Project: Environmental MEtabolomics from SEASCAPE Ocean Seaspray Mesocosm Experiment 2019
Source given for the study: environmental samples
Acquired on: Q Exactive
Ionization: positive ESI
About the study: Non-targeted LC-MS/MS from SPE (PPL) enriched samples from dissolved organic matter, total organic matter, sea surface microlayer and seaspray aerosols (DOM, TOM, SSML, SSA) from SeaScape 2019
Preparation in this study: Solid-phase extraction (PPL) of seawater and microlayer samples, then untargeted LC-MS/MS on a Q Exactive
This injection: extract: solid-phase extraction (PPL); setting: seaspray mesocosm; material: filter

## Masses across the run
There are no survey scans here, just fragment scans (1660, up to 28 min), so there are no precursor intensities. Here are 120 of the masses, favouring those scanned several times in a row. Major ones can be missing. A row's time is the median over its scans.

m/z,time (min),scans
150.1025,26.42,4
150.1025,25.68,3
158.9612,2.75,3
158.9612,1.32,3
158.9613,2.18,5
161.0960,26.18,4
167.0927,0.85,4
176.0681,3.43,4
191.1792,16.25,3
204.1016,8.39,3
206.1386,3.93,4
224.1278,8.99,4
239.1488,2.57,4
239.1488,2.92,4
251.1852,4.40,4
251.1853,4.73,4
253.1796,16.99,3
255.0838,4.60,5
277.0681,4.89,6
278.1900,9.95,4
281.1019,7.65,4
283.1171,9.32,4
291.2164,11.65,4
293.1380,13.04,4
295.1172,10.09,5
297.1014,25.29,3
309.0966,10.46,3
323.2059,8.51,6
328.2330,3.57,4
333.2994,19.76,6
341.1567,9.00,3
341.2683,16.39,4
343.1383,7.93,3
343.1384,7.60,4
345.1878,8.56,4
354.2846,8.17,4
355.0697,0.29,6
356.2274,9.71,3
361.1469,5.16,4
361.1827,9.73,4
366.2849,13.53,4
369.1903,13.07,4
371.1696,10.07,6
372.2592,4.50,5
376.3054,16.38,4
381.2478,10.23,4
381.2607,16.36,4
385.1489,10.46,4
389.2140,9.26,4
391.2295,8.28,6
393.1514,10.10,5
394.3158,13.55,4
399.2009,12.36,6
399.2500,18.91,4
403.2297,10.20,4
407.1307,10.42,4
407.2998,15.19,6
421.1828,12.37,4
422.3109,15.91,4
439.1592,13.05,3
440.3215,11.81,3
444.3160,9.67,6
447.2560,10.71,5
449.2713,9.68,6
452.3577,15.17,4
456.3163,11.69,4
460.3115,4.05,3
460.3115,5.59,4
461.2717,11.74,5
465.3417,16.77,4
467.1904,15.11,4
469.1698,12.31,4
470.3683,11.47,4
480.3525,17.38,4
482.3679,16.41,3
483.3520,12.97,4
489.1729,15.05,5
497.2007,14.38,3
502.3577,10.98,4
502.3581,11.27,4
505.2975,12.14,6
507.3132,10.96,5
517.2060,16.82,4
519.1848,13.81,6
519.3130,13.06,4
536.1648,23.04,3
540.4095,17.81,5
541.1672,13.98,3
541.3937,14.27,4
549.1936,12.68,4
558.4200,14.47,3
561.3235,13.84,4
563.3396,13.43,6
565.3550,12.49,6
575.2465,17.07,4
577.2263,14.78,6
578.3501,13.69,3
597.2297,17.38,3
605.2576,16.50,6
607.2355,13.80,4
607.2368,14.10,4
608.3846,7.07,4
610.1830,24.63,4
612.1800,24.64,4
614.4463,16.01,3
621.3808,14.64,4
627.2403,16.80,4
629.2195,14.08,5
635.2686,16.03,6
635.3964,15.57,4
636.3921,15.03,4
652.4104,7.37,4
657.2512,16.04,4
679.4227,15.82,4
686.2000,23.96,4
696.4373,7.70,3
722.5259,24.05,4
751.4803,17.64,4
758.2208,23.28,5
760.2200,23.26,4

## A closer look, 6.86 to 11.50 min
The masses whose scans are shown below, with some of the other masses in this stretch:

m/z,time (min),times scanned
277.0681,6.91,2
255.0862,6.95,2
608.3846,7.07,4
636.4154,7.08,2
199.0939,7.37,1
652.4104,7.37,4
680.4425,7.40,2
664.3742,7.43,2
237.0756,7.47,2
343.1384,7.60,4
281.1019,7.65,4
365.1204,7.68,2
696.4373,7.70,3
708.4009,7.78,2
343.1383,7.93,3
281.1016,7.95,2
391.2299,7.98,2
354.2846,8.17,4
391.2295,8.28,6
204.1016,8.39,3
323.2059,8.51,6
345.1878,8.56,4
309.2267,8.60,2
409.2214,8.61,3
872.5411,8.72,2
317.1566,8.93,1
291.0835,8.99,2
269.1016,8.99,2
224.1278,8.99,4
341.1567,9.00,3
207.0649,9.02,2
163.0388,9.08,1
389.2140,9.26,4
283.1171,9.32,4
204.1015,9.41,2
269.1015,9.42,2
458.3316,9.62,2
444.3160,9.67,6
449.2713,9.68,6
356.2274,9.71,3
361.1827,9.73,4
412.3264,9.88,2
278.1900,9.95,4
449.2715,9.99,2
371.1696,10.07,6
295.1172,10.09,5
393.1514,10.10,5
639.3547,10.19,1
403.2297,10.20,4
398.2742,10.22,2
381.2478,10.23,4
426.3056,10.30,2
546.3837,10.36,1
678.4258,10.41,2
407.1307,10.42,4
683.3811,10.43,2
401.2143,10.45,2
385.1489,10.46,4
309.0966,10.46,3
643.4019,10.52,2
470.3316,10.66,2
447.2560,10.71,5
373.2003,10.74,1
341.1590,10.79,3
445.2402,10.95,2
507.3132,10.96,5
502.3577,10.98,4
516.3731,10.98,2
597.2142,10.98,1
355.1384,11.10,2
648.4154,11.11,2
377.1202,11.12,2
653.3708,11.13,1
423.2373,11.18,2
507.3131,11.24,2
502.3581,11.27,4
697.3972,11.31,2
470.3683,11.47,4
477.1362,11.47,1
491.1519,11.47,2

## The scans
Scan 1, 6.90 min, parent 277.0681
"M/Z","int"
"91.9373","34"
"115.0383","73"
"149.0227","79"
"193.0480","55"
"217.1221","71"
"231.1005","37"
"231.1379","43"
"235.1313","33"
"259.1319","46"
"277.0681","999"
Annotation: The ion is C12H14NaO6+. Another ion of the same compound would help confirm this.

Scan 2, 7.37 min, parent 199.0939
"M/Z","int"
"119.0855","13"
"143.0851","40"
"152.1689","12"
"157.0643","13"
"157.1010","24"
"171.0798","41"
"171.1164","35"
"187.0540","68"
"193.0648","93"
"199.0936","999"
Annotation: The ion is C8H16NaO4+. Another ion of the same compound would help confirm this.

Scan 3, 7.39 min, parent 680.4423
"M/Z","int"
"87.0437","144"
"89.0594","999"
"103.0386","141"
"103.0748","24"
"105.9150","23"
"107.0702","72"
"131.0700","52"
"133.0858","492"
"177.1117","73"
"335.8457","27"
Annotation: C30H66NO15+; most likely C30H62O15 as [M+NH4]+. No structure assigned.
Peak formulas, by exact mass: 87.0437 C4H7O2+ | 89.0594 C4H9O2+ | 103.0386 C4H7O3+ | 107.0702 C4H11O3+ | 131.0700 C6H11O3+ | 133.0858 C6H13O3+ | 177.1117 C8H17O4+
Candidates for C30H62O15 [M+NH4]+, with the chance of each: CCOCCOCCOCCOCCOCCOCCOCCOCCOCCOCCOCCOCCOCCOCCO (43%) | OCCOCCOCCOCCOCCOCCOCCCCOCCOCCOCCOCCOCCOCCOCCO (17%) | other (40%)

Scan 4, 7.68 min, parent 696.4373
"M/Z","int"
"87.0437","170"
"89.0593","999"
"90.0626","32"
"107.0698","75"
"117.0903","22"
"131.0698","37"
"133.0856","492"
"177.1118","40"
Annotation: [M+NH4]+ of C30H62O16, probably HO-PEG15-OH, OCCOCCOCCOCCOCCOCCOCCOCCOCCOCCOCCOCCOCCOCCOCCO.
Peak formulas, by exact mass: 87.0437 C4H7O2+ | 89.0593 C4H9O2+ (piece *CCOCCO) | 107.0698 C4H11O3+ (piece *OCCOCCO) | 133.0856 C6H13O3+ (piece *CCOCCOCCO)
Candidates for C30H62O16 [M+NH4]+, with the chance of each: HO-PEG15-OH, OCCOCCOCCOCCOCCOCCOCCOCCOCCOCCOCCOCCOCCOCCOCCO (89%) | other (11%)

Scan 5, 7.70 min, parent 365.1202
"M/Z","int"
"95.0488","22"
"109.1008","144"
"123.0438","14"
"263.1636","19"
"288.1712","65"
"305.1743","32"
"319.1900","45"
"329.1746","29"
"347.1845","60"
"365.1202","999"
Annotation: Ion formula probably C16H22NaO8+. A better scan would help confirm this.

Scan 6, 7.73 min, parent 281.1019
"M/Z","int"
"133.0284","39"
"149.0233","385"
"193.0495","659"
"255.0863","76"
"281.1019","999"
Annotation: Ion formula probably C14H17O6+.
Peak formulas, by exact mass: 133.0284 C8H5O2+ | 149.0233 C8H5O3+ | 193.0495 C10H9O4+ loss of C4H8O2 | 255.0863 C12H15O6+ loss of C2H2 | 281.1019 C14H17O6+ (precursor)
Candidates for C14H16O6 [M+H]+, with the chance of each: O=C1OCCOCCOCCOC(=O)c2cccc1c2 (26%) | O=C1OCCOCCOCCOC(=O)c2ccccc21 (in silico) (3%) | other (71%)

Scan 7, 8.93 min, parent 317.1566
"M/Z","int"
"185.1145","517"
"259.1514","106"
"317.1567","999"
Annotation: C13H26NaO7+; most likely C13H26O7 as [M+Na]+. No structure assigned.
Peak formulas, by exact mass: 185.1145 C8H18NaO3+ | 259.1514 C11H24NaO5+ loss of C2H2O2 | 317.1567 C13H26NaO7+ (precursor)

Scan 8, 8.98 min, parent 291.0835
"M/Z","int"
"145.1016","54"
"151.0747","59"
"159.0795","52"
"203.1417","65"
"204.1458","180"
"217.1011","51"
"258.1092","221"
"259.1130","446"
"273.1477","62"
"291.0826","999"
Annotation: The ion is C13H16NaO6+. Another ion of the same compound would help confirm this.

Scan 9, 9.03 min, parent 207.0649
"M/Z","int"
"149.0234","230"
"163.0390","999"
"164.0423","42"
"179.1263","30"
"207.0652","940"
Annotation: The ion is C11H11O4+.
Peak formulas, by exact mass: 149.0234 C8H5O3+ loss of C3H6O | 163.0390 C9H7O3+ loss of C2H4O | 207.0652 C11H11O4+ (precursor)

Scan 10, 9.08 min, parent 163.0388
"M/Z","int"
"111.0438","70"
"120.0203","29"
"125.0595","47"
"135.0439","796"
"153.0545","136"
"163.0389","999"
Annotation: The ion is C9H7O3+.
Peak formulas, by exact mass: 135.0439 C8H7O2+ loss of CO | 163.0389 C9H7O3+ (precursor)

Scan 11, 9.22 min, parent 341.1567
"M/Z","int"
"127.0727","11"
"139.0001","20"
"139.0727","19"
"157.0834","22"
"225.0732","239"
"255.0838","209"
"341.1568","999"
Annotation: C15H26NaO7+; most likely C15H26O7 as [M+Na]+. No structure assigned. Likely class: Fatty Acyls.
Peak formulas, by exact mass: 127.0727 C5H12NaO2+ | 139.0001 C4H4NaO4+ | 139.0727 C6H12NaO2+ | 157.0834 C6H14NaO3+ | 225.0732 C9H14NaO5+ | 255.0838 C10H16NaO6+ loss of C5H10O | 341.1568 C15H26NaO7+ (precursor)
Candidates for C15H26O7 [M+Na]+, with the chance of each: CCC(CO)(CO)COC(=O)C=CC(=O)OCC(C)(C)CO (in silico) (11%) | other (89%)

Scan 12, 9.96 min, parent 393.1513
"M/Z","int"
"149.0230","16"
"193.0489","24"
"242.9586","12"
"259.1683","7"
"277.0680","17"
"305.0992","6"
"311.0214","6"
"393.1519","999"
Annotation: C18H26NaO8+; most likely C18H26O8 as [M+Na]+. No structure assigned.
Peak formulas, by exact mass: 149.0230 C8H5O3+ | 193.0489 C10H9O4+ | 277.0680 C12H14NaO6+ | 305.0992 C14H18NaO6+ loss of C4H8O2 | 393.1519 C18H26NaO8+ (precursor)
Candidates for C18H26O8 [M+Na]+, with the chance of each: CCOCCOCCOC(=O)c1ccc(C(=O)OCCOCCO)cc1 (in silico) (10%) | other (90%)

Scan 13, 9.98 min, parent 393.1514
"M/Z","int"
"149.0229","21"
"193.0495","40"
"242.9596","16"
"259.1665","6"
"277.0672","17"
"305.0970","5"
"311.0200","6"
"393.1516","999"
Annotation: C18H26NaO8+; most likely C18H26O8 as [M+Na]+. No structure assigned. Likely class: Benzene and substituted derivatives.
Peak formulas, by exact mass: 149.0229 C8H5O3+ | 193.0495 C10H9O4+ | 259.1665 C15H24NaO2+ | 277.0672 C12H14NaO6+ | 393.1516 C18H26NaO8+ (precursor)
Candidates for C18H26O8 [M+Na]+, with the chance of each: CCOCCOCCOC(=O)c1ccc(C(=O)OCCOCCO)cc1 (in silico) (10%) | other (90%)

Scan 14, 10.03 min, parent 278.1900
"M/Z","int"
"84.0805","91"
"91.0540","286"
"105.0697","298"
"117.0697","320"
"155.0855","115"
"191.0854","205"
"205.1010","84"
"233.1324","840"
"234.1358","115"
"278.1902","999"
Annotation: [M+H]+, C20H23N, CN(C)CCC=C1c2ccccc2CCc2ccccc21, Amitriptyline [level 2].
Peak formulas, by exact mass: 84.0805 C5H10N+ | 91.0540 C7H7+ benzyl/tropylium | 105.0697 C8H9+ | 117.0697 C9H9+ | 155.0855 C12H11+ | 191.0854 C15H11+ loss of C5H13N | 205.1010 C16H13+ (piece *C=C1c2ccccc2CCc2ccccc21) | 233.1324 C18H17+ loss of C2H7N | 278.1902 C20H24N+ (precursor)

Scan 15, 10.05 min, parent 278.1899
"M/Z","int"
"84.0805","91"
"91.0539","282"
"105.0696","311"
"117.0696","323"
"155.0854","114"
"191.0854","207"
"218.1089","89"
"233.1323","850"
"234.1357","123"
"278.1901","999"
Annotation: Neutral formula C20H23N ([M+H]+); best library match Amitriptyline, SMILES c1ccc2c(c1)C(=CCCN(C)C)c1ccccc1CC2.
Peak formulas, by exact mass: 84.0805 C5H10N+ | 91.0539 C7H7+ benzyl/tropylium | 105.0696 C8H9+ | 117.0696 C9H9+ | 155.0854 C12H11+ | 191.0854 C15H11+ loss of C5H13N | 218.1089 C17H14+• | 233.1323 C18H17+ loss of C2H7N | 278.1901 C20H24N+ (precursor)

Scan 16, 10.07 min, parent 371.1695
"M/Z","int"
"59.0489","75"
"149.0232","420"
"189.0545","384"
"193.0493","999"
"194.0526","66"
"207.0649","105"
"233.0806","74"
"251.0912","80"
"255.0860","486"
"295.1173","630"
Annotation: Comes out with scan 12, and the two masses fit one molecule, C18H26O8, as [M+Na]+ there and [M+H]+ here. The ion is then C18H27O8+.
Peak formulas, by exact mass: 59.0489 C3H7O+ | 149.0232 C8H5O3+ | 189.0545 C11H9O3+ | 193.0493 C10H9O4+ | 207.0649 C11H11O4+ | 251.0912 C13H15O5+ | 255.0860 C12H15O6+ | 295.1173 C15H19O6+ loss of C3H8O2

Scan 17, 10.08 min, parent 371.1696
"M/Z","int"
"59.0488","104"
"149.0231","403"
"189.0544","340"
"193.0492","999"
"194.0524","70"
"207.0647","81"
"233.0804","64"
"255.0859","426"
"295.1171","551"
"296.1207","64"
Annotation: Elutes with scan 12, and together they fit one molecule, C18H26O8, as [M+Na]+ there and [M+H]+ here. The ion is then C18H27O8+.
Peak formulas, by exact mass: 59.0488 C3H7O+ | 149.0231 C8H5O3+ | 189.0544 C11H9O3+ | 193.0492 C10H9O4+ | 207.0647 C11H11O4+ | 255.0859 C12H15O6+ | 295.1171 C15H19O6+ loss of C3H8O2

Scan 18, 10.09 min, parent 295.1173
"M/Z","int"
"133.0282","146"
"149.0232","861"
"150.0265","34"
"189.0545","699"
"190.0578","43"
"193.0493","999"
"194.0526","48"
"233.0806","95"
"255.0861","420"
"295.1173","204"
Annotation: The ion is C15H19O6+.
Peak formulas, by exact mass: 133.0282 C8H5O2+ | 149.0232 C8H5O3+ | 189.0545 C11H9O3+ | 193.0493 C10H9O4+ | 233.0806 C13H13O4+ loss of C2H6O2 | 255.0861 C12H15O6+ loss of C3H4 | 295.1173 C15H19O6+ (precursor)

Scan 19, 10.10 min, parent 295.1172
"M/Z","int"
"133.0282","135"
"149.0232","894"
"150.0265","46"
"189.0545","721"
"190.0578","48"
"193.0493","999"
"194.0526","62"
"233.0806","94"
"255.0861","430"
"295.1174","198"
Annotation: The ion is C15H19O6+. Likely class: Benzene and substituted derivatives.
Peak formulas, by exact mass: 133.0282 C8H5O2+ | 149.0232 C8H5O3+ | 189.0545 C11H9O3+ | 193.0493 C10H9O4+ | 233.0806 C13H13O4+ loss of C2H6O2 | 255.0861 C12H15O6+ loss of C3H4 | 295.1174 C15H19O6+ (precursor)

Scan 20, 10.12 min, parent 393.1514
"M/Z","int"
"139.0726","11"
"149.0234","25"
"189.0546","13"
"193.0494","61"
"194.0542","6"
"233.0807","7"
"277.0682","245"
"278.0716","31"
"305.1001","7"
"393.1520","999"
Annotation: C18H26NaO8+; most likely C18H26O8 as [M+Na]+. No structure assigned.
Peak formulas, by exact mass: 139.0726 C6H12NaO2+ | 149.0234 C8H5O3+ | 189.0546 C11H9O3+ | 193.0494 C10H9O4+ | 277.0682 C12H14NaO6+ | 393.1520 C18H26NaO8+ (precursor)

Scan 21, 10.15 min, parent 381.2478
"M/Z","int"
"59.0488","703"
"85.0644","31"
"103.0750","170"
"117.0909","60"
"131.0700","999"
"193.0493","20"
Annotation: C18H37O8+; most likely C18H36O8 as [M+H]+. No structure assigned.
Peak formulas, by exact mass: 59.0488 C3H7O+ | 103.0750 C5H11O2+ | 117.0909 C6H13O2+ | 131.0700 C6H11O3+
Candidates for C18H36O8 [M+H]+, with the chance of each: CC(O)COC(C)COC(C)COC(C)COC(C)COC(C)C(=O)O (in silico) (18%) | CC(O)COC(C)COC(C)COC(C)C(=O)OC(C)COC(C)CO (5%) | CC(O)COC(C)COC(C)COC(C)COC(C)COCCC(=O)O (3%) | other (74%)

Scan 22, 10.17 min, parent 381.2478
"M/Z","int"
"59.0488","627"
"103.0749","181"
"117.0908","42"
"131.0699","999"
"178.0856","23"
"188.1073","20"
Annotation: C18H37O8+; most likely C18H36O8 as [M+H]+. No structure assigned.
Peak formulas, by exact mass: 59.0488 C3H7O+ | 103.0749 C5H11O2+ | 117.0908 C6H13O2+ | 131.0699 C6H11O3+
Candidates for C18H36O8 [M+H]+, with the chance of each: CC(O)COC(C)COC(C)COC(C)COC(C)COC(C)C(=O)O (in silico) (18%) | CC(O)COC(C)COC(C)COC(C)C(=O)OC(C)COC(C)CO (5%) | CC(O)COC(C)COC(C)COC(C)COC(C)COCCC(=O)O (3%) | other (74%)

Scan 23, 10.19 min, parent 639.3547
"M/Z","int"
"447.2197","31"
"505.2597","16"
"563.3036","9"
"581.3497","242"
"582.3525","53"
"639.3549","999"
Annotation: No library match. No formula scored well.

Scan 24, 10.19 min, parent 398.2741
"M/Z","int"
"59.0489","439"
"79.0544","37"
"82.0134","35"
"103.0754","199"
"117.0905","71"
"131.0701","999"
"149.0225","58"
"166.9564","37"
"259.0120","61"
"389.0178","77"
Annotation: Elutes with scan 21, and the two masses fit one molecule, C18H36O8, as [M+H]+ there and [M+NH4]+ here. The ion is then C18H40NO8+.
Peak formulas, by exact mass: 59.0489 C3H7O+ | 103.0754 C5H11O2+ | 117.0905 C6H13O2+ | 131.0701 C6H11O3+ | 149.0225 C8H5O3+
Candidates for C18H36O8 [M+NH4]+, with the chance of each: CC(O)COC(C)COC(C)COC(C)COC(C)COC(C)C(=O)O (in silico) (20%) | CC(O)COC(C)COC(C)COC(C)C(=O)OC(C)COC(C)CO (3%) | other (77%)

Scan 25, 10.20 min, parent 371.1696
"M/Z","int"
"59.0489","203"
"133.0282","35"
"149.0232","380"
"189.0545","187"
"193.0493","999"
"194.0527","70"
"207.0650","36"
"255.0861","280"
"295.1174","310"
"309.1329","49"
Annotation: This mass peaks at the same time as that of scan 12, and the two masses fit one molecule, C18H26O8, as [M+Na]+ there and [M+H]+ here. So this ion is probably C18H27O8+.
Peak formulas, by exact mass: 59.0489 C3H7O+ | 149.0232 C8H5O3+ | 189.0545 C11H9O3+ | 193.0493 C10H9O4+ | 255.0861 C12H15O6+ | 295.1174 C15H19O6+ loss of C3H8O2 | 309.1329 C16H21O6+ loss of C2H6O2

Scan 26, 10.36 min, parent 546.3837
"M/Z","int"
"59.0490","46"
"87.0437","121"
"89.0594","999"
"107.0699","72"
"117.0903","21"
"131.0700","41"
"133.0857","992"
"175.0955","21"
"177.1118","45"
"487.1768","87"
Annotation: C25H56NO11+; most likely C25H52O11 as [M+NH4]+. No structure assigned.
Peak formulas, by exact mass: 59.0490 C3H7O+ | 87.0437 C4H7O2+ | 89.0594 C4H9O2+ | 107.0699 C4H11O3+ | 131.0700 C6H11O3+ | 133.0857 C6H13O3+ | 177.1118 C8H17O4+
Candidates for C25H52O11 [M+NH4]+, with the chance of each: CC(CO)OCC(C)OCC(C)OCC(C)OCC(C)OCCOCCOCCOCCOCCO (in silico) (11%) | CC(O)COC(C)COC(C)COC(C)COC(C)COCCOCCOCCOCCOCCO (in silico) (5%) | other (84%)

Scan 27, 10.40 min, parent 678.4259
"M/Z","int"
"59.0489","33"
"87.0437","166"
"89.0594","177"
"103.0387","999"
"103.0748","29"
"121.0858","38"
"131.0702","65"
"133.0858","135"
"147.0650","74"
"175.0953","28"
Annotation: C30H64NO15+; most likely C30H60O15 as [M+NH4]+. No structure assigned.
Peak formulas, by exact mass: 87.0437 C4H7O2+ | 89.0594 C4H9O2+ | 103.0387 C4H7O3+ | 131.0702 C6H11O3+ | 133.0858 C6H13O3+ | 147.0650 C6H11O4+
Candidates for C30H60O15 [M+NH4]+, with the chance of each: CC(C)(C)OC(=O)COCCOCCOCCOCCOCCOCCOCCOCCOCCOCCOCCOCCO (16%) | COC(=O)COCCOCCOCCOCCOCCOCCOCCOCCOCCOCCOCCOCCOC(C)C (8%) | other (76%)

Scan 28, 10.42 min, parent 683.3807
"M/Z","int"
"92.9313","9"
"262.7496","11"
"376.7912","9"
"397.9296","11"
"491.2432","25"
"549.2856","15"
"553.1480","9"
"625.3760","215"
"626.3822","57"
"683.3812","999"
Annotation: Comes out with scan 27, and together they fit one molecule, C30H60O15, as [M+NH4]+ there and [M+Na]+ here. That would make the ion C30H60NaO15+.
Peak formulas, by exact mass: 549.2856 C24H46NaO12+ | 625.3760 C28H58NaO13+ loss of C2H2O2 | 683.3812 C30H60NaO15+ (precursor)

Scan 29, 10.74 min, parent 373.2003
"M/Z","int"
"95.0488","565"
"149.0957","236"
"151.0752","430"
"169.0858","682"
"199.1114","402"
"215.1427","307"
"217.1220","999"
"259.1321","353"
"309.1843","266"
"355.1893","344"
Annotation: The ion is C22H29O5+.
Peak formulas, by exact mass: 95.0488 C6H7O+ | 149.0957 C10H13O+ | 151.0752 C9H11O2+ | 169.0858 C9H13O3+ | 199.1114 C14H15O+ | 215.1427 C15H19O+ | 217.1220 C14H17O2+ | 259.1321 C16H19O3+ | 309.1843 C21H25O2+ loss of CH2O2 + H2O | 355.1893 C22H27O4+ loss of H2O

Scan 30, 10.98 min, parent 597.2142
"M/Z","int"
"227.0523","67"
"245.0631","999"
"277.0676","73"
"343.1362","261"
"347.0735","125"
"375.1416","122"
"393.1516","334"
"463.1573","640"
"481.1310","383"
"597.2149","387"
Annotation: C26H38NaO14+; most likely C26H38O14 as [M+Na]+. No structure assigned.
Peak formulas, by exact mass: 227.0523 C8H12NaO6+ | 245.0631 C8H14NaO7+ | 277.0676 C12H14NaO6+ | 343.1362 C14H24NaO8+ | 347.0735 C15H16NaO8+ | 375.1416 C18H24NaO7+ | 393.1516 C18H26NaO8+ | 463.1573 C21H28NaO10+ | 481.1310 C20H26NaO12+ | 597.2149 C26H38NaO14+ (precursor)

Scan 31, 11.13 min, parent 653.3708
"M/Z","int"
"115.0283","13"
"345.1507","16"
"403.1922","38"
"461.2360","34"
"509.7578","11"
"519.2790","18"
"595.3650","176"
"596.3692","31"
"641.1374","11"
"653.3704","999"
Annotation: C29H58NaO14+; most likely C29H58O14 as [M+Na]+. No structure assigned. Likely class: Carboxylic acids and derivatives. Another ion of the same compound would help confirm this.
Peak formulas, by exact mass: 345.1507 C14H26NaO8+ | 403.1922 C17H32NaO9+ | 461.2360 C20H38NaO10+ | 595.3650 C27H56NaO12+ loss of C2H2O2 | 653.3704 C29H58NaO14+ (precursor)

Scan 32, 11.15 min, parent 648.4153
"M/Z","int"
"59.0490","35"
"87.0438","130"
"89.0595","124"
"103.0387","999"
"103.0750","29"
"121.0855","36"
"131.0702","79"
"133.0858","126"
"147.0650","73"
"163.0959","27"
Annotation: Appears at about the same time as scan 31, and the two masses fit one molecule, C29H58O14, as [M+Na]+ there and [M+NH4]+ here. So this ion is probably C29H62NO14+.
Peak formulas, by exact mass: 87.0438 C4H7O2+ | 89.0595 C4H9O2+ | 103.0387 C4H7O3+ | 131.0702 C6H11O3+ | 133.0858 C6H13O3+ | 147.0650 C6H11O4+
Candidates for C29H58O14 [M+NH4]+, with the chance of each: COCCOCCOCCOCCOCCOCCOCCOCCOCCOCCOCCOCC(=O)OC(C)(C)C (34%) | COC(=O)CCOCCOCCOCCOCCOCCOCCOCCOCCOCCOCCOCCOC(C)C (10%) | other (56%)

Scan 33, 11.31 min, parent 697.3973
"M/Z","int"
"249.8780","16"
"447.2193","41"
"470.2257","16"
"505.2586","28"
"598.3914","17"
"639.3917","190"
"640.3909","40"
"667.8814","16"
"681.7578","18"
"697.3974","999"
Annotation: C31H62NaO15+; most likely C31H62O15 as [M+Na]+. No structure assigned. Another ion of the same compound would help confirm this.
Peak formulas, by exact mass: 447.2193 C19H36NaO10+ | 639.3917 C29H60NaO13+ loss of C2H2O2 | 697.3974 C31H62NaO15+ (precursor)

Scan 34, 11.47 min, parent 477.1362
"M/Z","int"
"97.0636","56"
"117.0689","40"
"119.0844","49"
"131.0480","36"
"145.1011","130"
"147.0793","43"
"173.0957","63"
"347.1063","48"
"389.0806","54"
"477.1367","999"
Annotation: Ion formula probably C21H26NaO11+.
Peak formulas, by exact mass: 97.0636 C6H9O+ | 117.0689 C9H9+ | 119.0844 C9H11+ | 131.0480 C9H7O+ | 145.1011 C11H13+ | 147.0793 C10H11O+ | 173.0957 C12H13O+ | 477.1367 C21H26NaO11+ (precursor)

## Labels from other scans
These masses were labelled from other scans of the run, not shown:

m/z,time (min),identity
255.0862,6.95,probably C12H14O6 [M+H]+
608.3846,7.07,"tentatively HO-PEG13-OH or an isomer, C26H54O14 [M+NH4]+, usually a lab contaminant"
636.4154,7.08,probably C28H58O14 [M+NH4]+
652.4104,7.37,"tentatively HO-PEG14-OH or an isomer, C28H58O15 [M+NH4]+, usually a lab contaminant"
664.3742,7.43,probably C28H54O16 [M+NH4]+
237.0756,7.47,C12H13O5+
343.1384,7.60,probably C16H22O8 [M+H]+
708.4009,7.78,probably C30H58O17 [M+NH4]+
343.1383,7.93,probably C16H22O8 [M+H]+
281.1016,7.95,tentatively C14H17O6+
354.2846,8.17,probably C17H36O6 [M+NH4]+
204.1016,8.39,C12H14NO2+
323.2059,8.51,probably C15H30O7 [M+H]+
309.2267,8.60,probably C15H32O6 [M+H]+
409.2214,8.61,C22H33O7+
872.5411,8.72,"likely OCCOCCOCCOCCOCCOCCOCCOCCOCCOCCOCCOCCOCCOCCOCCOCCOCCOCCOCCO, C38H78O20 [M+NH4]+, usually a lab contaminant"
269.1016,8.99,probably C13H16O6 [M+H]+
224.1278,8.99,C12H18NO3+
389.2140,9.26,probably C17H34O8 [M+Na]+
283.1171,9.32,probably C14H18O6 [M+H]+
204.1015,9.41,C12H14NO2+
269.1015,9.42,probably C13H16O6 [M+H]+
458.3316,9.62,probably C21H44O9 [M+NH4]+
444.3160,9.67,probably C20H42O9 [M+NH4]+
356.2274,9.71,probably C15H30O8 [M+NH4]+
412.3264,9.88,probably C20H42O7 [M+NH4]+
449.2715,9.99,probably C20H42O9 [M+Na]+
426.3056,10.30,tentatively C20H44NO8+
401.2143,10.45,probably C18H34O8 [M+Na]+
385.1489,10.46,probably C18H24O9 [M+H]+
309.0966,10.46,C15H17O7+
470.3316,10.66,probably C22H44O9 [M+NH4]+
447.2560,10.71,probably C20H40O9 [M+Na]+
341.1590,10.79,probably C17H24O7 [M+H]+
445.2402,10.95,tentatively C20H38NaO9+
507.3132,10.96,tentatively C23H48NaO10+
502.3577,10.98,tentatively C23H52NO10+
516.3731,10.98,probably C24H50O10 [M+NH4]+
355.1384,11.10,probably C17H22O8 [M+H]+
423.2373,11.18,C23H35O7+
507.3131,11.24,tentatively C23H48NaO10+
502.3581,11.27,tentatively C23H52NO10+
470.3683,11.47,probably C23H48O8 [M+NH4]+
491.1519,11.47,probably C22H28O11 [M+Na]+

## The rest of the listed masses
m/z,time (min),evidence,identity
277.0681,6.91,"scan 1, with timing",probably [M+Na]+ of the molecule that gives 255.0862 (C12H14O6)
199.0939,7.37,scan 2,probably C8H16NaO4+
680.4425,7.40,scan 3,probably C30H62O15 [M+NH4]+
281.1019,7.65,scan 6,tentatively C14H17O6+
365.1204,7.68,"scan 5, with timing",probably [M+Na]+ of the molecule that gives 343.1384 (C16H22O8)
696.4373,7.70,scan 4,"likely HO-PEG15-OH, C30H62O16 [M+NH4]+, usually a lab contaminant"
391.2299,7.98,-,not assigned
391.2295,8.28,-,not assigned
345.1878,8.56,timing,probably [M+Na]+ of the molecule that gives 323.2059 (C15H30O7)
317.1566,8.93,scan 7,probably C13H26O7 [M+Na]+
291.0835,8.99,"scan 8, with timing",probably [M+Na]+ of the molecule that gives 269.1016 (C13H16O6)
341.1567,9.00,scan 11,probably C15H26O7 [M+Na]+
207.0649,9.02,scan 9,C11H11O4+
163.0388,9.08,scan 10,C9H7O3+
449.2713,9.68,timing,probably [M+Na]+ of the molecule that gives 444.3160 (C20H42O9)
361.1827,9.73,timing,probably [M+Na]+ of the molecule that gives 356.2274 (C15H30O8)
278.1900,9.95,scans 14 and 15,"putatively Amitriptyline, C20H23N [M+H]+"
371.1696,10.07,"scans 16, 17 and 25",probably C18H26O8 [M+H]+
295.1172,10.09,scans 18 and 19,C15H19O6+
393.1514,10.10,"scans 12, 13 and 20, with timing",probably [M+Na]+ of the molecule that gives 371.1696 (C18H26O8)
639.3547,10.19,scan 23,not assigned
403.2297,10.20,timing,probably [M+Na]+ of the molecule that gives 381.2478 (C18H36O8)
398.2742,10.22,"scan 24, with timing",probably [M+NH4]+ of the molecule that gives 381.2478 (C18H36O8)
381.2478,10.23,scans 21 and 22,probably C18H36O8 [M+H]+
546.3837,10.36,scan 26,probably C25H52O11 [M+NH4]+
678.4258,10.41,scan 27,probably C30H60O15 [M+NH4]+
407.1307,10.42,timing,probably [M+Na]+ of the molecule that gives 385.1489 (C18H24O9)
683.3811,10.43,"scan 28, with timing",probably [M+Na]+ of the molecule that gives 678.4258 (C30H60O15)
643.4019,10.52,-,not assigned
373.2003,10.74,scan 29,C22H29O5+
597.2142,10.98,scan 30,probably C26H38O14 [M+Na]+
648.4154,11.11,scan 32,probably C29H58O14 [M+NH4]+
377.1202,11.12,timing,probably [M+Na]+ of the molecule that gives 355.1384 (C17H22O8)
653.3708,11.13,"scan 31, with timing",probably [M+Na]+ of the molecule that gives 648.4154 (C29H58O14)
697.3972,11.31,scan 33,probably C31H62O15 [M+Na]+
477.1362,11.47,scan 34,tentatively C21H26NaO11+

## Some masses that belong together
- At 6.95 min, 2 masses probably come from one molecule, C12H14O6: 255.0862 [M+H]+ and 277.0681 [M+Na]+.
- At 7.60 min, 2 masses probably come from one molecule, C16H22O8: 343.1384 [M+H]+ and 365.1204 [M+Na]+.
- At 8.51 min, 2 masses probably come from one molecule, C15H30O7: 323.2059 [M+H]+ and 345.1878 [M+Na]+.
- At 8.99 min, 2 masses probably come from one molecule, C13H16O6: 269.1016 [M+H]+ and 291.0835 [M+Na]+.
- At 9.67 min, 2 masses probably come from one molecule, C20H42O9: 444.3160 [M+NH4]+ and 449.2713 [M+Na]+.
- At 9.71 min, 2 masses probably come from one molecule, C15H30O8: 356.2274 [M+NH4]+ and 361.1827 [M+Na]+.
- At 10.07 min, 2 masses probably come from one molecule, C18H26O8: 371.1696 [M+H]+ and 393.1514 [M+Na]+.
- At 10.23 min, 3 masses probably come from one molecule, C18H36O8: 381.2478 [M+H]+, 403.2297 [M+Na]+ and 398.2742 [M+NH4]+.
- At 10.41 min, 2 masses probably come from one molecule, C30H60O15: 678.4258 [M+NH4]+ and 683.3811 [M+Na]+.
- At 10.46 min, 2 masses probably come from one molecule, C18H24O9: 385.1489 [M+H]+ and 407.1307 [M+Na]+.
- At 11.10 min, 2 masses probably come from one molecule, C17H22O8: 355.1384 [M+H]+ and 377.1202 [M+Na]+.
- At 11.11 min, 2 masses probably come from one molecule, C29H58O14: 648.4154 [M+NH4]+ and 653.3708 [M+Na]+.